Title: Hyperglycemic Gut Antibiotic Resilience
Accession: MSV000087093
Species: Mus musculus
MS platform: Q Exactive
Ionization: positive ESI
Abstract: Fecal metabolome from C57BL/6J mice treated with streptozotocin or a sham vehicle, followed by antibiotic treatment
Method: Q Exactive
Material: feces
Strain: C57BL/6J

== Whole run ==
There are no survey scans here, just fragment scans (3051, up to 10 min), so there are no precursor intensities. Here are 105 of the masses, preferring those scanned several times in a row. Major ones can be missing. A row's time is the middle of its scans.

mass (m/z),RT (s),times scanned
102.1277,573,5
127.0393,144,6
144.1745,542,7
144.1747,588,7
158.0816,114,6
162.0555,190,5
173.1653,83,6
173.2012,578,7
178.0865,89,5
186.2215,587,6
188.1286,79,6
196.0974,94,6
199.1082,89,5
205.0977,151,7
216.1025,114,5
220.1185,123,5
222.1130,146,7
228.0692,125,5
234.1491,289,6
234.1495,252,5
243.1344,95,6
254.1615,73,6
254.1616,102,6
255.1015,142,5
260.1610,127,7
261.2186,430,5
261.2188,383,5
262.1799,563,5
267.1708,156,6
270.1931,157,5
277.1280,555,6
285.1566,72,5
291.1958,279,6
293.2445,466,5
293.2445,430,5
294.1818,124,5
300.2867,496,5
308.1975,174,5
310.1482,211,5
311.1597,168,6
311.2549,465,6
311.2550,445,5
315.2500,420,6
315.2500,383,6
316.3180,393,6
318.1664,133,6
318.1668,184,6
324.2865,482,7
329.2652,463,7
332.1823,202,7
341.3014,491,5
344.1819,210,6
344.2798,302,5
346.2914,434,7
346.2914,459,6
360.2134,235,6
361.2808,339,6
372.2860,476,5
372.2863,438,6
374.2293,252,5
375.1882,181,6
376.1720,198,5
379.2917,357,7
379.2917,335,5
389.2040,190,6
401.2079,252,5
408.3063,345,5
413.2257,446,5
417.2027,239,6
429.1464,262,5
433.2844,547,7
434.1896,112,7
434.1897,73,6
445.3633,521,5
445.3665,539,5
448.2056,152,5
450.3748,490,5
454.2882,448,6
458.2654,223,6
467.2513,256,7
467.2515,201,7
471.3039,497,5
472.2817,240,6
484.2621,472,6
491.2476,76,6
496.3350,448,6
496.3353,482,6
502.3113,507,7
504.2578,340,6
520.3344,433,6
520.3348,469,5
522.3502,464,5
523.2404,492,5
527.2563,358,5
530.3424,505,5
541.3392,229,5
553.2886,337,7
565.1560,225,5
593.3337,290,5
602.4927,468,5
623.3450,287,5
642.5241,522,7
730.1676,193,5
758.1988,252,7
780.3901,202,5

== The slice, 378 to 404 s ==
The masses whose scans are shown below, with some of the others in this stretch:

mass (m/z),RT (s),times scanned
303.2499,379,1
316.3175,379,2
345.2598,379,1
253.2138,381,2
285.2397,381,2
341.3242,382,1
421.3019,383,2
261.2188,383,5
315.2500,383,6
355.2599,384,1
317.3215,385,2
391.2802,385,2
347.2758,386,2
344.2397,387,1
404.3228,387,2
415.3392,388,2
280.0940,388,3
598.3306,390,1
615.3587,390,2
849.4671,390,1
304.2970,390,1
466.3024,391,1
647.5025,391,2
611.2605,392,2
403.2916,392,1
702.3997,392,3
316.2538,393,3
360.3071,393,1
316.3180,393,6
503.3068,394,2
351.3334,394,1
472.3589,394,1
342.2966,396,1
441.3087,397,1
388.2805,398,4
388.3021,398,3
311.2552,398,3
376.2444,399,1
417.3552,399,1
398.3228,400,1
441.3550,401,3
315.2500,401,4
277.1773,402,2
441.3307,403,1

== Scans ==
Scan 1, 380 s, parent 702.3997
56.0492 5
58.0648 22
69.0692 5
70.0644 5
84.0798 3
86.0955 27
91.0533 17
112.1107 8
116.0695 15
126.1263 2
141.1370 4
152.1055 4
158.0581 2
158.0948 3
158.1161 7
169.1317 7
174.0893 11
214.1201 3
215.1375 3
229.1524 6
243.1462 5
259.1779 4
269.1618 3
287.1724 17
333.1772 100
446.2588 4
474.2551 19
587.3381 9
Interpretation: Ion C36H56N5O9+, likely [M+H]+ of C36H55N5O9; structure open. Class: Carboxylic acids and derivatives.
Annotated peaks: 229.1524 = C11H21N2O3+ | 141.1370 = C8H17N2+ | 116.0695 = C5H10NO2+ | 112.1107 = C7H14N+ | 91.0533 = C7H7+ | 86.0955 = C5H12N+ | 70.0644 = C4H8N+ | 69.0692 = C5H9+ | 58.0648 = C3H8N+ | 56.0492 = C3H6N+

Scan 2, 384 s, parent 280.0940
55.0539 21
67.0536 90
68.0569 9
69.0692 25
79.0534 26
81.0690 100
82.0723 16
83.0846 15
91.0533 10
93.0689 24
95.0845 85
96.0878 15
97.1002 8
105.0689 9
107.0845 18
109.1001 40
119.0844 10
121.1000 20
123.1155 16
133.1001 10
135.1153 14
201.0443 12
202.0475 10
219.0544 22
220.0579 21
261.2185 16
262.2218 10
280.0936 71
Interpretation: Formula candidates: C12H14N3O5+, score 0.19. Neutral losses: C6H6 to 202.0475. Small ions: 97.1002 C7H13+, 83.0846 C6H11+, 69.0692 C5H9+, 55.0539 C4H7+.

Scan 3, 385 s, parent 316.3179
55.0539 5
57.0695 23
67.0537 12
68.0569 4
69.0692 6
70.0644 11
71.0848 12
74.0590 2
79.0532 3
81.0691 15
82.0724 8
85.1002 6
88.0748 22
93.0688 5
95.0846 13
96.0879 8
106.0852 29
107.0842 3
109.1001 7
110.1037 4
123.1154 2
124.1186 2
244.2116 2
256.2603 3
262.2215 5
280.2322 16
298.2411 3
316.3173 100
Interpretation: Ion formula probably C19H42NO2+. A better scan would help confirm this.
Annotated peaks: 316.3173 = precursor | 123.1154 = C9H15+ | 109.1001 = C8H13+ | 107.0842 = C8H11+ | 95.0846 = C7H11+ | 93.0688 = C7H9+ | 85.1002 = C6H13+ | 81.0691 = C6H9+ | 79.0532 = C6H7+ | 71.0848 = C5H11+ | 69.0692 = C5H9+ | 67.0537 = C5H7+ | 57.0695 = C4H9+ | 55.0539 = C4H7+

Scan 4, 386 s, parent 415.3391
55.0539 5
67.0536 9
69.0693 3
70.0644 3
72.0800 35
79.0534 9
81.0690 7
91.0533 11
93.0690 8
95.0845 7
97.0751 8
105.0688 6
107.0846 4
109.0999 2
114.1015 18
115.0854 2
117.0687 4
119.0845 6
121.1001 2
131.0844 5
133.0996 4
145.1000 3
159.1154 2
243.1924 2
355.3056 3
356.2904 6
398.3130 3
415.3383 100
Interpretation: Ion C25H43N4O+, likely [M+H]+ of C25H42N4O; structure open. A better scan would help confirm this.
Annotated peaks: 415.3383 = precursor | 398.3130 = C25H40N3O+ | 356.2904 = C24H38NO+ | 159.1154 = C12H15+ | 145.1000 = C11H13+ | 133.0996 = C10H13+ | 131.0844 = C10H11+ | 121.1001 = C9H13+ | 119.0845 = C9H11+ | 117.0687 = C9H9+ | 115.0854 = C5H11N2O+ | 114.1015 = C5H12N3+ | 109.0999 = C8H13+ | 107.0846 = C8H11+ | 105.0688 = C8H9+ | 97.0751 = C5H9N2+ | 95.0845 = C7H11+ | 93.0690 = C7H9+ | 91.0533 = C7H7+ | 81.0690 = C6H9+ | 79.0534 = C6H7+ | 72.0800 = C4H10N+ | 70.0644 = C4H8N+ | 69.0693 = C5H9+ | 67.0536 = C5H7+ | 55.0539 = C4H7+

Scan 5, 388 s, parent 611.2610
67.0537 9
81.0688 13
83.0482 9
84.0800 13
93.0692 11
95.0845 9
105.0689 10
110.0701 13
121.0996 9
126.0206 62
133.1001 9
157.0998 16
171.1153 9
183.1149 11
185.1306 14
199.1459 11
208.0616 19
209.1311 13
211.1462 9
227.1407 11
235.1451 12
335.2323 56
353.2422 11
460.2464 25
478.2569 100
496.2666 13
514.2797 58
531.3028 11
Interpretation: Ion formula probably C26H47N2O10S2+. A better scan would help confirm this.
Annotated peaks: 514.2797 = C26H44NO7S+ | 353.2422 = C19H33N2O4+ | 171.1153 = C13H15+ | 157.0998 = C12H13+ | 133.1001 = C10H13+ | 126.0206 = C2H8NO3S+ | 121.0996 = C9H13+ | 105.0689 = C8H9+ | 95.0845 = C7H11+ | 93.0692 = C7H9+ | 84.0800 = C5H10N+ | 83.0482 = C5H7O+ | 81.0688 = C6H9+ | 67.0537 = C5H7+

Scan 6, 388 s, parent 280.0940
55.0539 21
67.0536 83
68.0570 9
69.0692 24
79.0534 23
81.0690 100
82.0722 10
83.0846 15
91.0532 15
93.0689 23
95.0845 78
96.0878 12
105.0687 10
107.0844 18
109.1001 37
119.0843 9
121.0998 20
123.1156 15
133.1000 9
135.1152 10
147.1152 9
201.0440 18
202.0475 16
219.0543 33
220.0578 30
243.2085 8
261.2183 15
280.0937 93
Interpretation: Formula candidates: C12H14N3O5+, score 0.25. Neutral losses: C6H6 to 202.0475. Small ions: 83.0846 C6H11+, 69.0692 C5H9+, 55.0539 C4H7+.

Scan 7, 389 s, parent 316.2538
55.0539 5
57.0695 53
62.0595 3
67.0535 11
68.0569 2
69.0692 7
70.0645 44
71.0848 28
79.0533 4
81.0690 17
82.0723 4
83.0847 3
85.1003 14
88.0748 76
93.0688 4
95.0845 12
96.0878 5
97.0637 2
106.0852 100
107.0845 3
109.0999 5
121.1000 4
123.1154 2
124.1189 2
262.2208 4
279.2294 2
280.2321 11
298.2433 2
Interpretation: Neutral losses: 2 H2O to 280.2321. Small ions: 106.0852 C4H12NO2+, 88.0748 C4H10NO+, 85.1003 C6H13+, 71.0848 C5H11+, 70.0645 C4H8N+, 69.0692 C5H9+, 57.0695 C4H9+. Commonly read as 70.0645 (proline immonium), though other structures fit.

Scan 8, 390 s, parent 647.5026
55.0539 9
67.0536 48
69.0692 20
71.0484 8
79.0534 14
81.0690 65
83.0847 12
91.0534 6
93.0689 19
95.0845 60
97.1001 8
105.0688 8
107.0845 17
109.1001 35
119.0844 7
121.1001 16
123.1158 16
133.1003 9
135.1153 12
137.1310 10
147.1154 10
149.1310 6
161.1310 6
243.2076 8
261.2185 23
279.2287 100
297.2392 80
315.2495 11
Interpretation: Ion formula probably C36H71O9+. Another ion of the same compound would help confirm this.
Annotated peaks: 315.2495 = C18H35O4+ | 297.2392 = C18H33O3+ | 279.2287 = C18H31O2+ | 261.2185 = C18H29O+ | 161.1310 = C12H17+ | 149.1310 = C11H17+ | 147.1154 = C11H15+ | 137.1310 = C10H17+ | 135.1153 = C10H15+ | 133.1003 = C10H13+ | 123.1158 = C9H15+ | 121.1001 = C9H13+ | 119.0844 = C9H11+ | 109.1001 = C8H13+ | 107.0845 = C8H11+ | 105.0688 = C8H9+ | 97.1001 = C7H13+ | 95.0845 = C7H11+ | 93.0689 = C7H9+ | 91.0534 = C7H7+ | 83.0847 = C6H11+ | 81.0690 = C6H9+ | 79.0534 = C6H7+ | 71.0484 = C4H7O+ | 69.0692 = C5H9+ | 67.0536 = C5H7+ | 55.0539 = C4H7+

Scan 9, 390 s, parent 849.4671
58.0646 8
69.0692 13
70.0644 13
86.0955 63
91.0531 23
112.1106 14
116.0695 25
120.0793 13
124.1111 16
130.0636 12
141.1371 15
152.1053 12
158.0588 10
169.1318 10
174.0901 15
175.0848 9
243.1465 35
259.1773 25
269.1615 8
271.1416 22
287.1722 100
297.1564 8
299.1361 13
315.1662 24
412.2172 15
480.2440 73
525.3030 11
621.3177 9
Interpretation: Ion formula probably C45H65N6O10+.
Annotated peaks: 259.1773 = C11H23N4O3+ | 141.1371 = C8H17N2+ | 130.0636 = C9H8N+ | 124.1111 = C8H14N+ | 120.0793 = C8H10N+ | 116.0695 = C5H10NO2+ | 112.1106 = C7H14N+ | 91.0531 = C7H7+ | 86.0955 = C5H12N+ | 70.0644 = C4H8N+ | 69.0692 = C5H9+ | 58.0646 = C3H8N+

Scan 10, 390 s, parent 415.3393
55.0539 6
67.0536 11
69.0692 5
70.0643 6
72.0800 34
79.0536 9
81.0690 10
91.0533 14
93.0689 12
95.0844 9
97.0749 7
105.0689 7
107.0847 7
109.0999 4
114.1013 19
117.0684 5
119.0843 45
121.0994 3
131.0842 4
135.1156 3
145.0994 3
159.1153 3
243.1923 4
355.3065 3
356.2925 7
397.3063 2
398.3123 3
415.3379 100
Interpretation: Ion C25H43N4O+, likely [M+H]+ of C25H42N4O; structure open. A better scan would help confirm this.
Annotated peaks: 398.3123 = C25H40N3O+ | 356.2925 = C24H38NO+ | 355.3065 = C24H39N2+ | 159.1153 = C12H15+ | 145.0994 = C11H13+ | 135.1156 = C10H15+ | 131.0842 = C10H11+ | 121.0994 = C9H13+ | 119.0843 = C9H11+ | 117.0684 = C9H9+ | 114.1013 = C5H12N3+ | 109.0999 = C8H13+ | 107.0847 = C8H11+ | 105.0689 = C8H9+ | 97.0749 = C5H9N2+ | 95.0844 = C7H11+ | 93.0689 = C7H9+ | 91.0533 = C7H7+ | 81.0690 = C6H9+ | 79.0536 = C6H7+ | 72.0800 = C4H10N+ | 70.0643 = C4H8N+ | 69.0692 = C5H9+ | 67.0536 = C5H7+ | 55.0539 = C4H7+

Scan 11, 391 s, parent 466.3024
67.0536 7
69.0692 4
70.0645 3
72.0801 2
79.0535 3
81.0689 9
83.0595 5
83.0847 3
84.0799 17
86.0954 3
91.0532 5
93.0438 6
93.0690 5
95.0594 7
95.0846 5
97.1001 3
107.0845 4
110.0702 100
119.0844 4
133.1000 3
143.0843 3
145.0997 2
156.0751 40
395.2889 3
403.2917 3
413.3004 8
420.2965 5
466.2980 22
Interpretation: Ion C28H40N3O3+, likely [M+H]+ of C28H39N3O3; structure open. A better scan would help confirm this.
Annotated peaks: 420.2965 = C27H38N3O+ | 156.0751 = C6H10N3O2+ | 110.0702 = C5H8N3+ | 95.0846 = C7H11+ | 95.0594 = C5H7N2+ | 93.0690 = C7H9+ | 93.0438 = C5H5N2+ | 91.0532 = C7H7+ | 84.0799 = C5H10N+ | 83.0595 = C4H7N2+ | 81.0689 = C6H9+ | 69.0692 = C5H9+ | 67.0536 = C5H7+

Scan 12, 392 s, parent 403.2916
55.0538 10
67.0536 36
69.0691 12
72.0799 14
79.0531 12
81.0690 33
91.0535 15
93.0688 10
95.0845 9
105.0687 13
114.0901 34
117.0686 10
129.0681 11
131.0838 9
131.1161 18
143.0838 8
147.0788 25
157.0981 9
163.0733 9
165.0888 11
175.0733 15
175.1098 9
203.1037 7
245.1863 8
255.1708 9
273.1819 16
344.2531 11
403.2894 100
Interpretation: Formula candidates: C19H39N4O5+, score 0.10. Small ions: 72.0799 C4H10N+, 69.0691 C5H9+, 55.0538 C4H7+.

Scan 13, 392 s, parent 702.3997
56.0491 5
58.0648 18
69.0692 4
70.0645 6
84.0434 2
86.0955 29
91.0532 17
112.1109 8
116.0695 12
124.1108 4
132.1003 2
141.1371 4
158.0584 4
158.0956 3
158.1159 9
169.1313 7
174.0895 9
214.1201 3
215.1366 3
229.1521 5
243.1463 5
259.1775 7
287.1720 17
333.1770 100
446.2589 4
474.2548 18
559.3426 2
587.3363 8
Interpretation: Ion C36H56N5O9+, likely [M+H]+ of C36H55N5O9; structure open. Class: Carboxylic acids and derivatives.
Annotated peaks: 587.3363 = C32H47N2O8+ | 229.1521 = C11H21N2O3+ | 141.1371 = C8H17N2+ | 116.0695 = C5H10NO2+ | 112.1109 = C7H14N+ | 91.0532 = C7H7+ | 86.0955 = C5H12N+ | 70.0645 = C4H8N+ | 58.0648 = C3H8N+ | 56.0491 = C3H6N+

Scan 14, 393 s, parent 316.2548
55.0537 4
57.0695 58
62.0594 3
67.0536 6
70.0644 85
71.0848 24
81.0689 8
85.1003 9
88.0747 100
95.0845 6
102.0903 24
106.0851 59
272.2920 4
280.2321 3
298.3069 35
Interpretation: Small ions: 106.0851 C4H12NO2+, 88.0747 C4H10NO+, 85.1003 C6H13+, 71.0848 C5H11+, 70.0644 C4H8N+, 57.0695 C4H9+. Commonly read as 70.0644 (proline immonium), though other structures fit.

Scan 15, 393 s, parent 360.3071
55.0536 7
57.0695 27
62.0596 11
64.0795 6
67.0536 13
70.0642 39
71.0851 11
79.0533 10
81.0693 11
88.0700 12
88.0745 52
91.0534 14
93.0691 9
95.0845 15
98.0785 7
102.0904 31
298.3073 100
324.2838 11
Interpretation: The ion is C20H42NO4+.
Annotated peaks: 298.3073 = C19H40NO+ | 95.0845 = C7H11+ | 93.0691 = C7H9+ | 91.0534 = C7H7+ | 81.0693 = C6H9+ | 79.0533 = C6H7+ | 71.0851 = C5H11+ | 67.0536 = C5H7+ | 57.0695 = C4H9+ | 55.0536 = C4H7+

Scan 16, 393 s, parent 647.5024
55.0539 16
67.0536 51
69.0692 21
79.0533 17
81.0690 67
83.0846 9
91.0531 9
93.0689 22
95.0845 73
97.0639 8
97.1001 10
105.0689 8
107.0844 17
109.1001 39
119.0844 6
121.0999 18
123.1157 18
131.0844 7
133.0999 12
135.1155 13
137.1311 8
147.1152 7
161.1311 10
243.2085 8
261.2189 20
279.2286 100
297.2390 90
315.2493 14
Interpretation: Formula candidates: C36H72O7P+, score 0.42; C43H67O4+, score 0.26; C36H71O9+, score 0.19. Small ions: 97.1001 C7H13+, 83.0846 C6H11+, 69.0692 C5H9+, 55.0539 C4H7+.

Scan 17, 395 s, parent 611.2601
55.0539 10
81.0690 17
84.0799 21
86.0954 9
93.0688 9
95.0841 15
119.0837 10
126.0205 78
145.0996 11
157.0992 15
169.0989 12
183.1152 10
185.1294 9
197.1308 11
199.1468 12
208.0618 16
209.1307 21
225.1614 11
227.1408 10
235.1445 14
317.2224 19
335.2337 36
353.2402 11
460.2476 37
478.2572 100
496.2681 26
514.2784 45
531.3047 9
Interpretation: Ion formula probably C26H47N2O10S2+. A better scan would help confirm this.
Annotated peaks: 235.1445 = C13H19N2O2+ | 199.1468 = C15H19+ | 185.1294 = C9H17N2O2+ | 183.1152 = C14H15+ | 169.0989 = C8H13N2O2+ | 145.0996 = C11H13+ | 126.0205 = C2H8NO3S+ | 119.0837 = C9H11+ | 95.0841 = C7H11+ | 93.0688 = C7H9+ | 86.0954 = C5H12N+ | 84.0799 = C5H10N+ | 81.0690 = C6H9+ | 55.0539 = C4H7+

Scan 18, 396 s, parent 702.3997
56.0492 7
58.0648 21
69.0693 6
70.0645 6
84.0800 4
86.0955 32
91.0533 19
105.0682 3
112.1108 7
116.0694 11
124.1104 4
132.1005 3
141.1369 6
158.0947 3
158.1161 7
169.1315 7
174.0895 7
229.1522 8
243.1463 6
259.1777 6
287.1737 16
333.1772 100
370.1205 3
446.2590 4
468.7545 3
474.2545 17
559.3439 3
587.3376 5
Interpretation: Ion formula probably C36H56N5O9+. A better scan would help confirm this.
Annotated peaks: 446.2590 = C19H36N5O7+ | 229.1522 = C11H21N2O3+ | 141.1369 = C8H17N2+ | 124.1104 = C8H14N+ | 116.0694 = C5H10NO2+ | 112.1108 = C7H14N+ | 91.0533 = C7H7+ | 86.0955 = C5H12N+ | 84.0800 = C5H10N+ | 70.0645 = C4H8N+ | 69.0693 = C5H9+ | 58.0648 = C3H8N+ | 56.0492 = C3H6N+

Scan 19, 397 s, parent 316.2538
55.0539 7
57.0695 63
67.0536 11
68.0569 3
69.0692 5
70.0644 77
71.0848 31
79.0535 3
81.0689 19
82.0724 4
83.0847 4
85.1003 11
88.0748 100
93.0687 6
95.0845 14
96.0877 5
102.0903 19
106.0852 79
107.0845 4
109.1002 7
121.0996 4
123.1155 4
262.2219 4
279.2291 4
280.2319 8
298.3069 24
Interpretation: Small ions: 106.0852 C4H12NO2+, 88.0748 C4H10NO+, 85.1003 C6H13+, 71.0848 C5H11+, 70.0644 C4H8N+, 69.0692 C5H9+, 57.0695 C4H9+, 55.0539 C4H7+. Commonly read as 70.0644 (proline immonium), though other structures fit.

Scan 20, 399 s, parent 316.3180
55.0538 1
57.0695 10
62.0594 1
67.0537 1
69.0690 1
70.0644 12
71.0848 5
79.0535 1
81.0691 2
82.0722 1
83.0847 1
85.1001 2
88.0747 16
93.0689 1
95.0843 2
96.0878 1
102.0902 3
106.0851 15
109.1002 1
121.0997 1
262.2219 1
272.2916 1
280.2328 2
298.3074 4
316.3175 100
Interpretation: Ion formula probably C19H42NO2+. A better scan would help confirm this.
Possible structures for C19H41NO2 [M+H]+ (probability): 2-[2-hydroxyethyl(pentadecyl)amino]ethanol, CCCCCCCCCCCCCCCN(CCO)CCO: 0.33 | not listed: 0.67
Annotated peaks: 316.3175 = precursor | 298.3074 = C19H40NO+ | 121.0997 = C9H13+ | 109.1002 = C8H13+ | 106.0851 = C4H12NO2+ | 102.0902 = C5H12NO+ | 95.0843 = C7H11+ | 88.0747 = C4H10NO+ | 85.1001 = C6H13+ | 83.0847 = C6H11+ | 81.0691 = C6H9+ | 71.0848 = C5H11+ | 70.0644 = C4H8N+ | 69.0690 = C5H9+ | 67.0537 = C5H7+ | 62.0594 = C2H8NO+ | 57.0695 = C4H9+ | 55.0538 = C4H7+

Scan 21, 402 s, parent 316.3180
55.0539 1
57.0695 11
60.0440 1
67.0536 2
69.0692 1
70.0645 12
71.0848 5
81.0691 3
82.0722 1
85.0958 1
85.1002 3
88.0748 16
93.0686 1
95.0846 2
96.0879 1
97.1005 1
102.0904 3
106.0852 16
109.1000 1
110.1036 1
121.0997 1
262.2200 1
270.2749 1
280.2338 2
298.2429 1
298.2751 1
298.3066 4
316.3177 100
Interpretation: The ion is C19H42NO2+.
Annotated peaks: 316.3177 = precursor | 121.0997 = C9H13+ | 109.1000 = C8H13+ | 95.0846 = C7H11+ | 85.1002 = C6H13+ | 81.0691 = C6H9+ | 71.0848 = C5H11+ | 69.0692 = C5H9+ | 67.0536 = C5H7+ | 57.0695 = C4H9+ | 55.0539 = C4H7+

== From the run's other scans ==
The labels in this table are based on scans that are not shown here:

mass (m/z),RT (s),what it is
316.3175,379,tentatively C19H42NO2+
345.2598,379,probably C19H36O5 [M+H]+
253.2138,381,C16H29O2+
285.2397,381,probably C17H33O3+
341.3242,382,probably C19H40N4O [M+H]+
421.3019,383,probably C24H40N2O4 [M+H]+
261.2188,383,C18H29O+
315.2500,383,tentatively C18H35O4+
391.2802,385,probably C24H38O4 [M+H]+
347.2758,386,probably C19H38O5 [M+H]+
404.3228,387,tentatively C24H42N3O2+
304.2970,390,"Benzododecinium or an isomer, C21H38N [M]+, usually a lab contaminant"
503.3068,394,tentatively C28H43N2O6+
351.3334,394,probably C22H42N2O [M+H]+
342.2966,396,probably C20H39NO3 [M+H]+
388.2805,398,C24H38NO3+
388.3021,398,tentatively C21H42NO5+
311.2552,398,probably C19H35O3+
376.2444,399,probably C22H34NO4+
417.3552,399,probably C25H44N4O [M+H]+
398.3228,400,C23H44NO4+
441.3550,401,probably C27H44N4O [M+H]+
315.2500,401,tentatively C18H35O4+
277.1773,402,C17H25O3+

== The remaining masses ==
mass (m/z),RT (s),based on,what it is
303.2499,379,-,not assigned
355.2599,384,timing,probably [M+H-2H2O]+ of the molecule that gives 391.2802 (C24H38O4)
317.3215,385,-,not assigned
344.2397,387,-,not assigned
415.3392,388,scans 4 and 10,probably C25H42N4O [M+H]+
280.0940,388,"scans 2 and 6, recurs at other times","not assigned (perhaps background, or a peak's tail)"
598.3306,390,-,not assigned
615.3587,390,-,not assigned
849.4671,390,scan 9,tentatively C45H65N6O10+
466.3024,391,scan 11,probably C28H39N3O3 [M+H]+
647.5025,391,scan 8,tentatively C36H71O9+
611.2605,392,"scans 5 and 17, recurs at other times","tentatively C26H47N2O10S2+ (perhaps background, or a peak's tail)"
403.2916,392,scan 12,not assigned
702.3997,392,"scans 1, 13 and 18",probably C36H55N5O9 [M+H]+
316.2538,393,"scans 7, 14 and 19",not assigned
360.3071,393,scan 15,C20H42NO4+
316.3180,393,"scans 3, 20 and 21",tentatively C19H42NO2+
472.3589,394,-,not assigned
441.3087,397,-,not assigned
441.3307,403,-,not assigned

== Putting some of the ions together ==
- At 385 s, 2 masses probably come from one molecule, C24H38O4: 391.2802 [M+H]+ and 355.2599 [M+H-2H2O]+.